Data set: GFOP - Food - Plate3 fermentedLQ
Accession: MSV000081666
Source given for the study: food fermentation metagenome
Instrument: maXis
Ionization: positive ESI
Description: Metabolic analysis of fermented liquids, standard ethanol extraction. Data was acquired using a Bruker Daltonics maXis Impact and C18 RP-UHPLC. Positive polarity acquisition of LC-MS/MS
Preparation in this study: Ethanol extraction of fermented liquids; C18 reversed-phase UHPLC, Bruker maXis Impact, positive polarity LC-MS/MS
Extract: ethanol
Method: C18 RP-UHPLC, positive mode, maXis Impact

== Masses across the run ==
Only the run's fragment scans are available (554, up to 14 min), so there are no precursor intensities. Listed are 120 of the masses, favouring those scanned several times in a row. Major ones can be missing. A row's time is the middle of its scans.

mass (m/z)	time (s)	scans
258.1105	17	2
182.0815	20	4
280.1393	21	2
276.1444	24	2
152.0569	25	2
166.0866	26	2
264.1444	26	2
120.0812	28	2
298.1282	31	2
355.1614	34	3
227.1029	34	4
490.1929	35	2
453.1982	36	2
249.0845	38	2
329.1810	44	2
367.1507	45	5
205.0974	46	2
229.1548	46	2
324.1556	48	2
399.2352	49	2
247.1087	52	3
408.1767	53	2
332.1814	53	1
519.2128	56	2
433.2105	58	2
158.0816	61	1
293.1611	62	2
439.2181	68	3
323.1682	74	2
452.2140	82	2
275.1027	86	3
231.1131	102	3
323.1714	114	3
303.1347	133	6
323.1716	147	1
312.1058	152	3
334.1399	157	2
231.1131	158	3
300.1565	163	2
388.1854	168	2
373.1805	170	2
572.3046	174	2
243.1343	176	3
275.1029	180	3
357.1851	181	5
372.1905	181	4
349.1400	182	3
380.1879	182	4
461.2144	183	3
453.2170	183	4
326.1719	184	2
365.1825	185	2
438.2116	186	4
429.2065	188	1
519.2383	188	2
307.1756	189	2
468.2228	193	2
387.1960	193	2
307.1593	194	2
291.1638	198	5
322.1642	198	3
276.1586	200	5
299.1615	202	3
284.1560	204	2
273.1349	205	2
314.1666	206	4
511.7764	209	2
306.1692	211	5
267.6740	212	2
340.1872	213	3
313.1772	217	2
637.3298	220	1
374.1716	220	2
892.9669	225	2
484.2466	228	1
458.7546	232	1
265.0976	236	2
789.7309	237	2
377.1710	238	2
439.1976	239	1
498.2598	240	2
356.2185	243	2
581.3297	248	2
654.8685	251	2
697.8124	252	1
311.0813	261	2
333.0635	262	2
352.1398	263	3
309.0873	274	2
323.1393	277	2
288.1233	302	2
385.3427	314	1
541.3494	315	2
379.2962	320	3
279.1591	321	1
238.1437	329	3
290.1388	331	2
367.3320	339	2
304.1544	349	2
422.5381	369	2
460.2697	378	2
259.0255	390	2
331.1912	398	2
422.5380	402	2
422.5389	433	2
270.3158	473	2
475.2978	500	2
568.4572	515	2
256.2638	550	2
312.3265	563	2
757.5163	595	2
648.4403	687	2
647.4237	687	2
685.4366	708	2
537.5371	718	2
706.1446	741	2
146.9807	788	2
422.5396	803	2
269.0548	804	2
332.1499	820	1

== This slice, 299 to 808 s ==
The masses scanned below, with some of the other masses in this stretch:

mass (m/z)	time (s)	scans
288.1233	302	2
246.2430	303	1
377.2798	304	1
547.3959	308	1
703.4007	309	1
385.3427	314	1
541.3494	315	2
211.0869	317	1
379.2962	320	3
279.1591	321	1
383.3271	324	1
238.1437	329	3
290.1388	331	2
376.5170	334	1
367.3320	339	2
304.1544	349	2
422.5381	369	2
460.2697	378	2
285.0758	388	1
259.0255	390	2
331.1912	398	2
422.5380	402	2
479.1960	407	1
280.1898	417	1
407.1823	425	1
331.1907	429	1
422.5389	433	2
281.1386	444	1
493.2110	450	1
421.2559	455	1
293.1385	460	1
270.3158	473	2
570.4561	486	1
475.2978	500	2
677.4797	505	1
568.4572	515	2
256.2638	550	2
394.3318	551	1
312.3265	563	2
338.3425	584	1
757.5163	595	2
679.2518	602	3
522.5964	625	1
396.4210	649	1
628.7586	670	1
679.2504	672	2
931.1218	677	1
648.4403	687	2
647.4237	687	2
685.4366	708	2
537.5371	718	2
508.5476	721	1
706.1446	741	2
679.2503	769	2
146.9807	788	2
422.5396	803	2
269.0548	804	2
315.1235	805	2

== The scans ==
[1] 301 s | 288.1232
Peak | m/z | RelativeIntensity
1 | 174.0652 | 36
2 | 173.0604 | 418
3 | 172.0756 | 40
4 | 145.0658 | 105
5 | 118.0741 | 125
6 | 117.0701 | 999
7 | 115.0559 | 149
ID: Ion formula C16H18NO4+; adduct and structure open. Confidence 1.00.
Fragment ions: 117.0701: C9H9+ (loss of C7H9NO4) | 145.0658: C10H9O+ (loss of C6H9NO3) | 172.0756: C11H10NO+ (loss of C5H8O3) | 173.0604: C11H9O2+ (loss of C5H9NO2)

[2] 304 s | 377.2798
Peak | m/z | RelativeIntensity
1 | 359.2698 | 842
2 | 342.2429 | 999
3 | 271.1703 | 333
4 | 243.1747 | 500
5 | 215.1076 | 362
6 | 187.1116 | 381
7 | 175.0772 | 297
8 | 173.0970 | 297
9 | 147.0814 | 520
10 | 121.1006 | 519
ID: Ion C22H37N2O3+, likely [M+H]+ of C22H36N2O3; structure open. Confidence 0.71.
Fragment ions: 147.0814: C10H11O+ | 173.0970: C12H13O+ | 187.1116: C13H15O+ (loss of C9H22N2O2) | 243.1747: C17H23O+ (loss of C5H14N2O2) | 342.2429: C22H32NO2+ (loss of H2O + NH3) | 359.2698: C22H35N2O2+ (loss of H2O)

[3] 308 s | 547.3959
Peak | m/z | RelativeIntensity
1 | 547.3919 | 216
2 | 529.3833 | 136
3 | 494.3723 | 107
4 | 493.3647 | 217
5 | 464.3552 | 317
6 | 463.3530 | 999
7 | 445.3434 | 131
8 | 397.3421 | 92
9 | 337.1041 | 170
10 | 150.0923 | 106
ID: Ion C28H55N2O8+, likely [M+H]+ of C28H54N2O8; structure open. Confidence 0.90.
Fragment ions: 150.0923: C9H12NO+ | 397.3421: C23H45N2O3+ (loss of C5H10O5) | 445.3434: C27H45N2O3+ | 463.3530: C27H47N2O4+ | 493.3647: C28H49N2O5+ (loss of 3 H2O) | 494.3723: C25H52NO8+ (loss of C3H3N) | 529.3833: C28H53N2O7+ (loss of H2O) | 547.3919: C28H55N2O8+ (precursor)

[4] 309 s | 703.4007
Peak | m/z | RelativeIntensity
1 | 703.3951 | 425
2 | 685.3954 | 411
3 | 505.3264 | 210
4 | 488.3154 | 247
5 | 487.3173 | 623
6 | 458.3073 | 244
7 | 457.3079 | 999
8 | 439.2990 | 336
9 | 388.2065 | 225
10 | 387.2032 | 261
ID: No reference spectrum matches. Formula: undetermined.

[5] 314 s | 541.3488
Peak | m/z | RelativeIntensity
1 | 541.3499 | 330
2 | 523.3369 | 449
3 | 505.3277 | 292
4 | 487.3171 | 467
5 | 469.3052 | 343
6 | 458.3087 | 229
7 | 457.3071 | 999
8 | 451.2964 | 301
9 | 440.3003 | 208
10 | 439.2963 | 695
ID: Ion C28H49N2O8+, likely [M+H]+ of C28H48N2O8; structure open. Confidence 0.75.
Fragment ions: 439.2963: C27H39N2O3+ | 451.2964: C28H39N2O3+ | 457.3071: C27H41N2O4+ | 487.3171: C28H43N2O5+ (loss of 3 H2O) | 505.3277: C28H45N2O6+ (loss of 2 H2O) | 523.3369: C28H47N2O7+ (loss of H2O) | 541.3499: C28H49N2O8+ (precursor)

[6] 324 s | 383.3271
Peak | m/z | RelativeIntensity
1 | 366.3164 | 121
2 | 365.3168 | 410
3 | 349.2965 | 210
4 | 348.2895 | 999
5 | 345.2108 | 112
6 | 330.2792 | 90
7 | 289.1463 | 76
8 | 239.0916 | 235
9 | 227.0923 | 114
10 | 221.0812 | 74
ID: Ion formula probably C22H43N2O3+. Confidence 0.59.
Fragment ions: 330.2792: C22H36NO+ (loss of 2 H2O + NH3) | 348.2895: C22H38NO2+ (loss of H2O + NH3) | 365.3168: C22H41N2O2+ (loss of H2O)

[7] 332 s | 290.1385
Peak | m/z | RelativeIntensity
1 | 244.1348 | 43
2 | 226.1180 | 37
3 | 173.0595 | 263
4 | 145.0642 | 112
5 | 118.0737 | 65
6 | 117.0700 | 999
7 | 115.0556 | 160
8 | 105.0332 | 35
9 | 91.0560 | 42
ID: Ion formula C16H20NO4+; adduct and structure open. Confidence 1.00. Class: Carboxylic acids and derivatives.
Fragment ions: 115.0556: C9H7+ (loss of C7H13NO4) | 117.0700: C9H9+ (loss of C7H11NO4) | 173.0595: C11H9O2+ (loss of C5H11NO2) | 244.1348: C15H18NO2+ (loss of CH2O2)

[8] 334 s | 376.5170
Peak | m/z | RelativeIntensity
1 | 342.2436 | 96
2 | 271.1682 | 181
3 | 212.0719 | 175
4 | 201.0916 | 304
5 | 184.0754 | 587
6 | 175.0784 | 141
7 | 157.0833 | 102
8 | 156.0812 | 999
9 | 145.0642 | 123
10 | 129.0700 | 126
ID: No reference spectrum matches. Formula: undetermined. By mass alone: 156.0812 C11H10N+, 129.0700 C10H9+.

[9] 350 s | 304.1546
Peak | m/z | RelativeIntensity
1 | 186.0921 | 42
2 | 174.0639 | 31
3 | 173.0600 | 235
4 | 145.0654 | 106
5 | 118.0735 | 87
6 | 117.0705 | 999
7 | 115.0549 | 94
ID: Ion formula C17H22NO4+; adduct and structure open. Confidence 1.00. Class: Carboxylic acids and derivatives.
Fragment ions: 115.0549: C9H7+ (loss of C8H15NO4) | 117.0705: C9H9+ (loss of C8H13NO4) | 145.0654: C10H9O+ (loss of C7H13NO3) | 173.0600: C11H9O2+ (loss of C6H13NO2) | 186.0921: C12H12NO+ (loss of C5H10O3)

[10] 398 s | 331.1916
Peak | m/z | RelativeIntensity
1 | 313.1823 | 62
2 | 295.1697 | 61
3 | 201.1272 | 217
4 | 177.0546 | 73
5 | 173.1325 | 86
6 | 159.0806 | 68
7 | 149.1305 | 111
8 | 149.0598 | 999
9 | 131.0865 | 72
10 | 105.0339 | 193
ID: Ion formula C20H27O4+; adduct and structure open. Confidence 0.99.
Fragment ions: 105.0339: C7H5O+ | 131.0865: C10H11+ | 149.0598: C9H9O2+ (loss of C11H18O2) | 159.0806: C11H11O+ (loss of C9H16O3) | 173.1325: C13H17+ (loss of C7H10O4) | 177.0546: C10H9O3+ (loss of C10H18O) | 201.1272: C14H17O+ (loss of C6H10O3) | 295.1697: C20H23O2+ (loss of 2 H2O) | 313.1823: C20H25O3+ (loss of H2O)

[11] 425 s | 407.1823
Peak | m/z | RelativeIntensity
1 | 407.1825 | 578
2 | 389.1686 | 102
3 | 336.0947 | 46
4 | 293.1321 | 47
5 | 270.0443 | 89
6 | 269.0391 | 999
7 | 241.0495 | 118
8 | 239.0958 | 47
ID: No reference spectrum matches. Tentative formulas, best first: C21H28FN2O3S+ 0.34.

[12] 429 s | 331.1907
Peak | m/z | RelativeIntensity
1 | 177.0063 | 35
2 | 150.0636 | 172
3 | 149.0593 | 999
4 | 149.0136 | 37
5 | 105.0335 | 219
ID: Ion formula probably C18H28NaO4+. Confidence 0.70.
Fragment ions: 105.0335: C7H5O+ | 149.0593: C9H9O2+ (loss of C9H19NaO2)
Ranked candidates for C18H28O4 [M+Na]+: 35% 2-(2-heptoxyethoxy)ethyl benzoate, CCCCCCCOCCOCCOC(=O)c1ccccc1 | 65% none of these

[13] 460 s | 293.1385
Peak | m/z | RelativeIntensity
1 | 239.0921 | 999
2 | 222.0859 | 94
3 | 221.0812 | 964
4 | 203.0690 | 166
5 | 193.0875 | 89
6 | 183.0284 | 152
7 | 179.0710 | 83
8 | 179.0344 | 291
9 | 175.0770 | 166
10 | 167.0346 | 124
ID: Ion formula probably C16H21O5+. Confidence 0.51.
Fragment ions: 167.0346: C8H7O4+ (loss of C8H14O) | 179.0344: C9H7O4+ (loss of C7H14O) | 179.0710: C10H11O3+ (loss of C6H10O2) | 183.0284: C8H7O5+ (loss of C8H14) | 193.0875: C11H13O3+ (loss of C5H8O2) | 221.0812: C12H13O4+ (loss of C4H8O) | 239.0921: C12H15O5+ (loss of C4H6)

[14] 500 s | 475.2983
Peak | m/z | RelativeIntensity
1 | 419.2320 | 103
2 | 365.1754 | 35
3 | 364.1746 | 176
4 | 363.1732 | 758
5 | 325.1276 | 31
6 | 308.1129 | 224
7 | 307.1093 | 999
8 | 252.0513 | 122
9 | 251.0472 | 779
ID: Ion C28H44O4P+, likely [M+H]+ of C28H43O4P; structure open. Confidence 0.90. Class: Organic phosphoric acids and derivatives.
Fragment ions: 251.0472: C12H12O4P+ | 307.1093: C16H20O4P+ (loss of C12H24) | 363.1732: C20H28O4P+ (loss of C8H16)

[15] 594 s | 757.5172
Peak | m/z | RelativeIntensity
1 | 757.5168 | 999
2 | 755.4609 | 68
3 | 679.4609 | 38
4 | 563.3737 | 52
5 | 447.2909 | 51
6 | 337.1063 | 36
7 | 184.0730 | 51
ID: Ion formula probably C40H74N2O9P+. This scan alone may not settle the call. Confidence 0.72.
Fragment ions: 184.0730: C5H15NO4P+ | 679.4609: C38H66NO7P+• | 757.5168: C40H74N2O9P+ (precursor)

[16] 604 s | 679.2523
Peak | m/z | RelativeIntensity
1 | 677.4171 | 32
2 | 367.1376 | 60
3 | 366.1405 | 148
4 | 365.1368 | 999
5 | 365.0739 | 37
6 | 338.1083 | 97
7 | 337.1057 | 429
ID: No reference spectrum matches. Tentative formulas, best first: C33H44O13P+ 0.25.

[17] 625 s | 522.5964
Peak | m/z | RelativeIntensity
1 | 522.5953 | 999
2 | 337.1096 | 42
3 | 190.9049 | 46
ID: Ion formula probably C36H76N+. This scan alone may not settle the call.

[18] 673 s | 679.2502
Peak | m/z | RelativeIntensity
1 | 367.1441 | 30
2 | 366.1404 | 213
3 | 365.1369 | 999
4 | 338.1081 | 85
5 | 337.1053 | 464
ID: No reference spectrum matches. Tentative formulas, best first: C35H39N2O12+ 0.09.

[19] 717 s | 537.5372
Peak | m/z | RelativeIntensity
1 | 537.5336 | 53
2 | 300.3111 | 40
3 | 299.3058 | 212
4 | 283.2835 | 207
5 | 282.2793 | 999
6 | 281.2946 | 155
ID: Tentatively N-[2-(hexadecanoylamino)ethyl]hexadecanamide, CCCCCCCCCCCCCCCC(=O)NCCNC(=O)CCCCCCCCCCCCCCC or a related isomer (C34H68N2O2, [M+H]+). Confidence 0.68. Class: Fatty Acyls.
Fragment ions: 281.2946: C18H37N2+ | 282.2793: C18H36NO+ | 299.3058: C18H39N2O+ | 537.5336: C34H69N2O2+ (precursor)

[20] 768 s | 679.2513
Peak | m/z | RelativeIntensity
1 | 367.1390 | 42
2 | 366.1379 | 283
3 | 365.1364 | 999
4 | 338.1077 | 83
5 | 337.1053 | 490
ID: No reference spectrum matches. Tentative formulas, best first: C33H44O13P+ 0.25.

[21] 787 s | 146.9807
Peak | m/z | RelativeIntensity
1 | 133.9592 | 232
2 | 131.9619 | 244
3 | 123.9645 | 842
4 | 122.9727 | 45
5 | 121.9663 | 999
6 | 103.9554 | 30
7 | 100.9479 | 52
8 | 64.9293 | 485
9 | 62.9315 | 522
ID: Likely inorganic or metal-containing ion. Confidence 0.80.

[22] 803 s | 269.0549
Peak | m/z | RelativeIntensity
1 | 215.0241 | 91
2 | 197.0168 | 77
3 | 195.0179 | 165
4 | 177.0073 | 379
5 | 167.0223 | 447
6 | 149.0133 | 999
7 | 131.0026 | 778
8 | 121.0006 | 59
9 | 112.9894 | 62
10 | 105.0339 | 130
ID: Likely metal adduct ion. Confidence 0.70.

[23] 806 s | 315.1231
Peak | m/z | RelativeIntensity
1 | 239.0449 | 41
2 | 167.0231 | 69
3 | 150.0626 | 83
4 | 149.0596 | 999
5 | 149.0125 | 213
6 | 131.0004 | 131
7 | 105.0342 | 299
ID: [M+H]+ of C18H18O5: Diethylene glycol dibenzoate, O=C(OCCOCCOC(=O)c1ccccc1)c1ccccc1, or an isomer much like it. Confidence 0.94.
Fragment ions: 105.0342: C7H5O+ | 149.0596: C9H9O2+ (loss of C9H10O3)
Ranked candidates for C18H18O5 [M+H]+: 41% Diethylene glycol dibenzoate, O=C(OCCOCCOC(=O)c1ccccc1)c1ccccc1 | 59% none of these

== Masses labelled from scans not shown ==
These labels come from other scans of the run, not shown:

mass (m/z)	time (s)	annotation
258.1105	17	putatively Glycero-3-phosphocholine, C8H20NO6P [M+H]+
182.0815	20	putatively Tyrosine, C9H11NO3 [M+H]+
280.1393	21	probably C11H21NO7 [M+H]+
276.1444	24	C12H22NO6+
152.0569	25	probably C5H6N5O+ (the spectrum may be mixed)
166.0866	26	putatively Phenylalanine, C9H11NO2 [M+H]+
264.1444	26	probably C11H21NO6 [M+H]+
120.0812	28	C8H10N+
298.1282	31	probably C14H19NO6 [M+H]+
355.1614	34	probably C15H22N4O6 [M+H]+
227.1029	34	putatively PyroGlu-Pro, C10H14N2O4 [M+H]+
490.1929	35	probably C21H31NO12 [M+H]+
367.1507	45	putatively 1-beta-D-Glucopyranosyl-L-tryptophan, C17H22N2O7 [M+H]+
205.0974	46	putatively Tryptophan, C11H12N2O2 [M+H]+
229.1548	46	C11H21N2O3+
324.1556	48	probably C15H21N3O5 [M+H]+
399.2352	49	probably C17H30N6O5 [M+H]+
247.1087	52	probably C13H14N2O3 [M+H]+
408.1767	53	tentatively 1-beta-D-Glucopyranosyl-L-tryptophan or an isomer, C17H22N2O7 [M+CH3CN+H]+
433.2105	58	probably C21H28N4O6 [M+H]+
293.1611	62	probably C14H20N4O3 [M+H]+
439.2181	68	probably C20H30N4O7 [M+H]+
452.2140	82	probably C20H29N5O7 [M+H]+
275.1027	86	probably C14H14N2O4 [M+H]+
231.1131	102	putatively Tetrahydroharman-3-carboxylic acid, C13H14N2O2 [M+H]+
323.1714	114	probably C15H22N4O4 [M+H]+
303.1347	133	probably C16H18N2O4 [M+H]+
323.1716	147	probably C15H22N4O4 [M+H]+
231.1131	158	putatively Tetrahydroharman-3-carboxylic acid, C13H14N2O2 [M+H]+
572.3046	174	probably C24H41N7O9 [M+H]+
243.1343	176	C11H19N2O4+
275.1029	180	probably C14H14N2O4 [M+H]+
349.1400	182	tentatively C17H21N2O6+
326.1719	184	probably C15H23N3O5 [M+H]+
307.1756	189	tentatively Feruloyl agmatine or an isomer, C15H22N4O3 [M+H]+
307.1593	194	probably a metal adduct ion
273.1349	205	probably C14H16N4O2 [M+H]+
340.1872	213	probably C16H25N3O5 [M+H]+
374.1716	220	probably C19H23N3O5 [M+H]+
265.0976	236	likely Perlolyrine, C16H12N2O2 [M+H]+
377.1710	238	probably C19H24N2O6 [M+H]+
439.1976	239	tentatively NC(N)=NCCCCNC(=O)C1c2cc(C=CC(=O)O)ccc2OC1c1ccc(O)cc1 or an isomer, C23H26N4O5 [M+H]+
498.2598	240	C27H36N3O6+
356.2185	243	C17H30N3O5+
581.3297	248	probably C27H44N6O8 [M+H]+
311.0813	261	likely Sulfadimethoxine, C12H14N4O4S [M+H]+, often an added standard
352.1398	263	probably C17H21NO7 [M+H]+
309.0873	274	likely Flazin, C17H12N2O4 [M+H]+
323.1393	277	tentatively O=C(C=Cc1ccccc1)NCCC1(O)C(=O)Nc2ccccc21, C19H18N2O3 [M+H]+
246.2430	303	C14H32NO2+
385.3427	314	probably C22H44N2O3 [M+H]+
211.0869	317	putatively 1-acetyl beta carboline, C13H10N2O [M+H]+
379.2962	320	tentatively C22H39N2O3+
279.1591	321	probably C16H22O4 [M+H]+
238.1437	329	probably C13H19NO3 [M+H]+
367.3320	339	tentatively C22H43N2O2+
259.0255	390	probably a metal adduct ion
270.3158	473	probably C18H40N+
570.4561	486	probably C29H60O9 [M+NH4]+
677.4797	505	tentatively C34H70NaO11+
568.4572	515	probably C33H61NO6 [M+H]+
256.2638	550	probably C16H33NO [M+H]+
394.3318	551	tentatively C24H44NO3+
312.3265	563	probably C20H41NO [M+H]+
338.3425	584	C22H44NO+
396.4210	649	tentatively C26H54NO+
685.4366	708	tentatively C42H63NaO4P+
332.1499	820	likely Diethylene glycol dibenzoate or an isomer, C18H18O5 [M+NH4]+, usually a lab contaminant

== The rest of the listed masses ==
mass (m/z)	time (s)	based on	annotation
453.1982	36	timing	probably [2M+H]+ of the molecule that gives 227.1029 (putatively PyroGlu-Pro)
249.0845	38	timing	probably [M+Na]+ of the molecule that gives 227.1029 (putatively PyroGlu-Pro)
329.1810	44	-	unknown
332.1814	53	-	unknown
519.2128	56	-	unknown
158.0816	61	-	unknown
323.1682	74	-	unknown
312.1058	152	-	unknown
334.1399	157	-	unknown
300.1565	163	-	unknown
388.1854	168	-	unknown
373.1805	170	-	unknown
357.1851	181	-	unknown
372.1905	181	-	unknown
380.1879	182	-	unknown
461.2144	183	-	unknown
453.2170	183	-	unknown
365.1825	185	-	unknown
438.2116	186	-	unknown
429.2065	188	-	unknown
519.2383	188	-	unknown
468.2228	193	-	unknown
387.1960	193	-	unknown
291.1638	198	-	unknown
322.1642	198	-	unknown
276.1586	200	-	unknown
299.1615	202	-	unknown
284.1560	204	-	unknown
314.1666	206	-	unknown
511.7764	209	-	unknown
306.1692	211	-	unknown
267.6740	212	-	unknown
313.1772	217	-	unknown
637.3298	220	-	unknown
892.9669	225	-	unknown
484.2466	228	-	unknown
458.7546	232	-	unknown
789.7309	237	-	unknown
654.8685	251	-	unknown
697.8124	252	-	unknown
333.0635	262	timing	probably [M+Na]+ of the molecule that gives 311.0813 (likely Sulfadimethoxine), often an added standard
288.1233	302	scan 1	C16H18NO4+
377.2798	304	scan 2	probably C22H36N2O3 [M+H]+
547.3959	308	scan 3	probably C28H54N2O8 [M+H]+
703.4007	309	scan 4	unknown
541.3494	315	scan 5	probably C28H48N2O8 [M+H]+
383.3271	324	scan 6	tentatively C22H43N2O3+
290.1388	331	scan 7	C16H20NO4+
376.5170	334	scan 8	unknown
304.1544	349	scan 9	C17H22NO4+
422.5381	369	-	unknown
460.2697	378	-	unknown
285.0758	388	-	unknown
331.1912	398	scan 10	C20H27O4+
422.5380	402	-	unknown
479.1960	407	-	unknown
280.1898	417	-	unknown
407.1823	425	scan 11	unknown
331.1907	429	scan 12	tentatively C18H28NaO4+
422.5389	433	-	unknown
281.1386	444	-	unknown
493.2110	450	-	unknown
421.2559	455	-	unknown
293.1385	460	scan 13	tentatively C16H21O5+
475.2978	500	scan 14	probably C28H43O4P [M+H]+
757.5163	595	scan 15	tentatively C40H74N2O9P+
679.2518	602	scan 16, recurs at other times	unknown (perhaps background, or a peak's tail)
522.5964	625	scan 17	tentatively C36H76N+
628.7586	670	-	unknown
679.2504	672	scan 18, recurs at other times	unknown (perhaps background, or a peak's tail)
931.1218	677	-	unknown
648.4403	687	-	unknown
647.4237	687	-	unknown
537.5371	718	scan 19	tentatively N-[2-(hexadecanoylamino)ethyl]hexadecanamide or an isomer, C34H68N2O2 [M+H]+, usually a lab contaminant
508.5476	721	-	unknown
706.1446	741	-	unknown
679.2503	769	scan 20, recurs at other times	unknown (perhaps background, or a peak's tail)
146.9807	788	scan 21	probably an inorganic or metal-containing ion
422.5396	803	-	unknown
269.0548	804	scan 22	probably a metal adduct ion
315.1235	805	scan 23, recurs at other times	Diethylene glycol dibenzoate or an isomer, C18H18O5 [M+H]+, usually a lab contaminant (perhaps background, or a peak's tail)

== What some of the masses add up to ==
- At 34 s, 3 masses probably come from one molecule, putatively PyroGlu-Pro (C10H14N2O4): 227.1029 [M+H]+, 249.0845 [M+Na]+ and 453.1982 [2M+H]+.
- At 261 s, 2 masses probably come from one molecule, likely Sulfadimethoxine (C12H14N4O4S), often an added standard: 311.0813 [M+H]+ and 333.0635 [M+Na]+.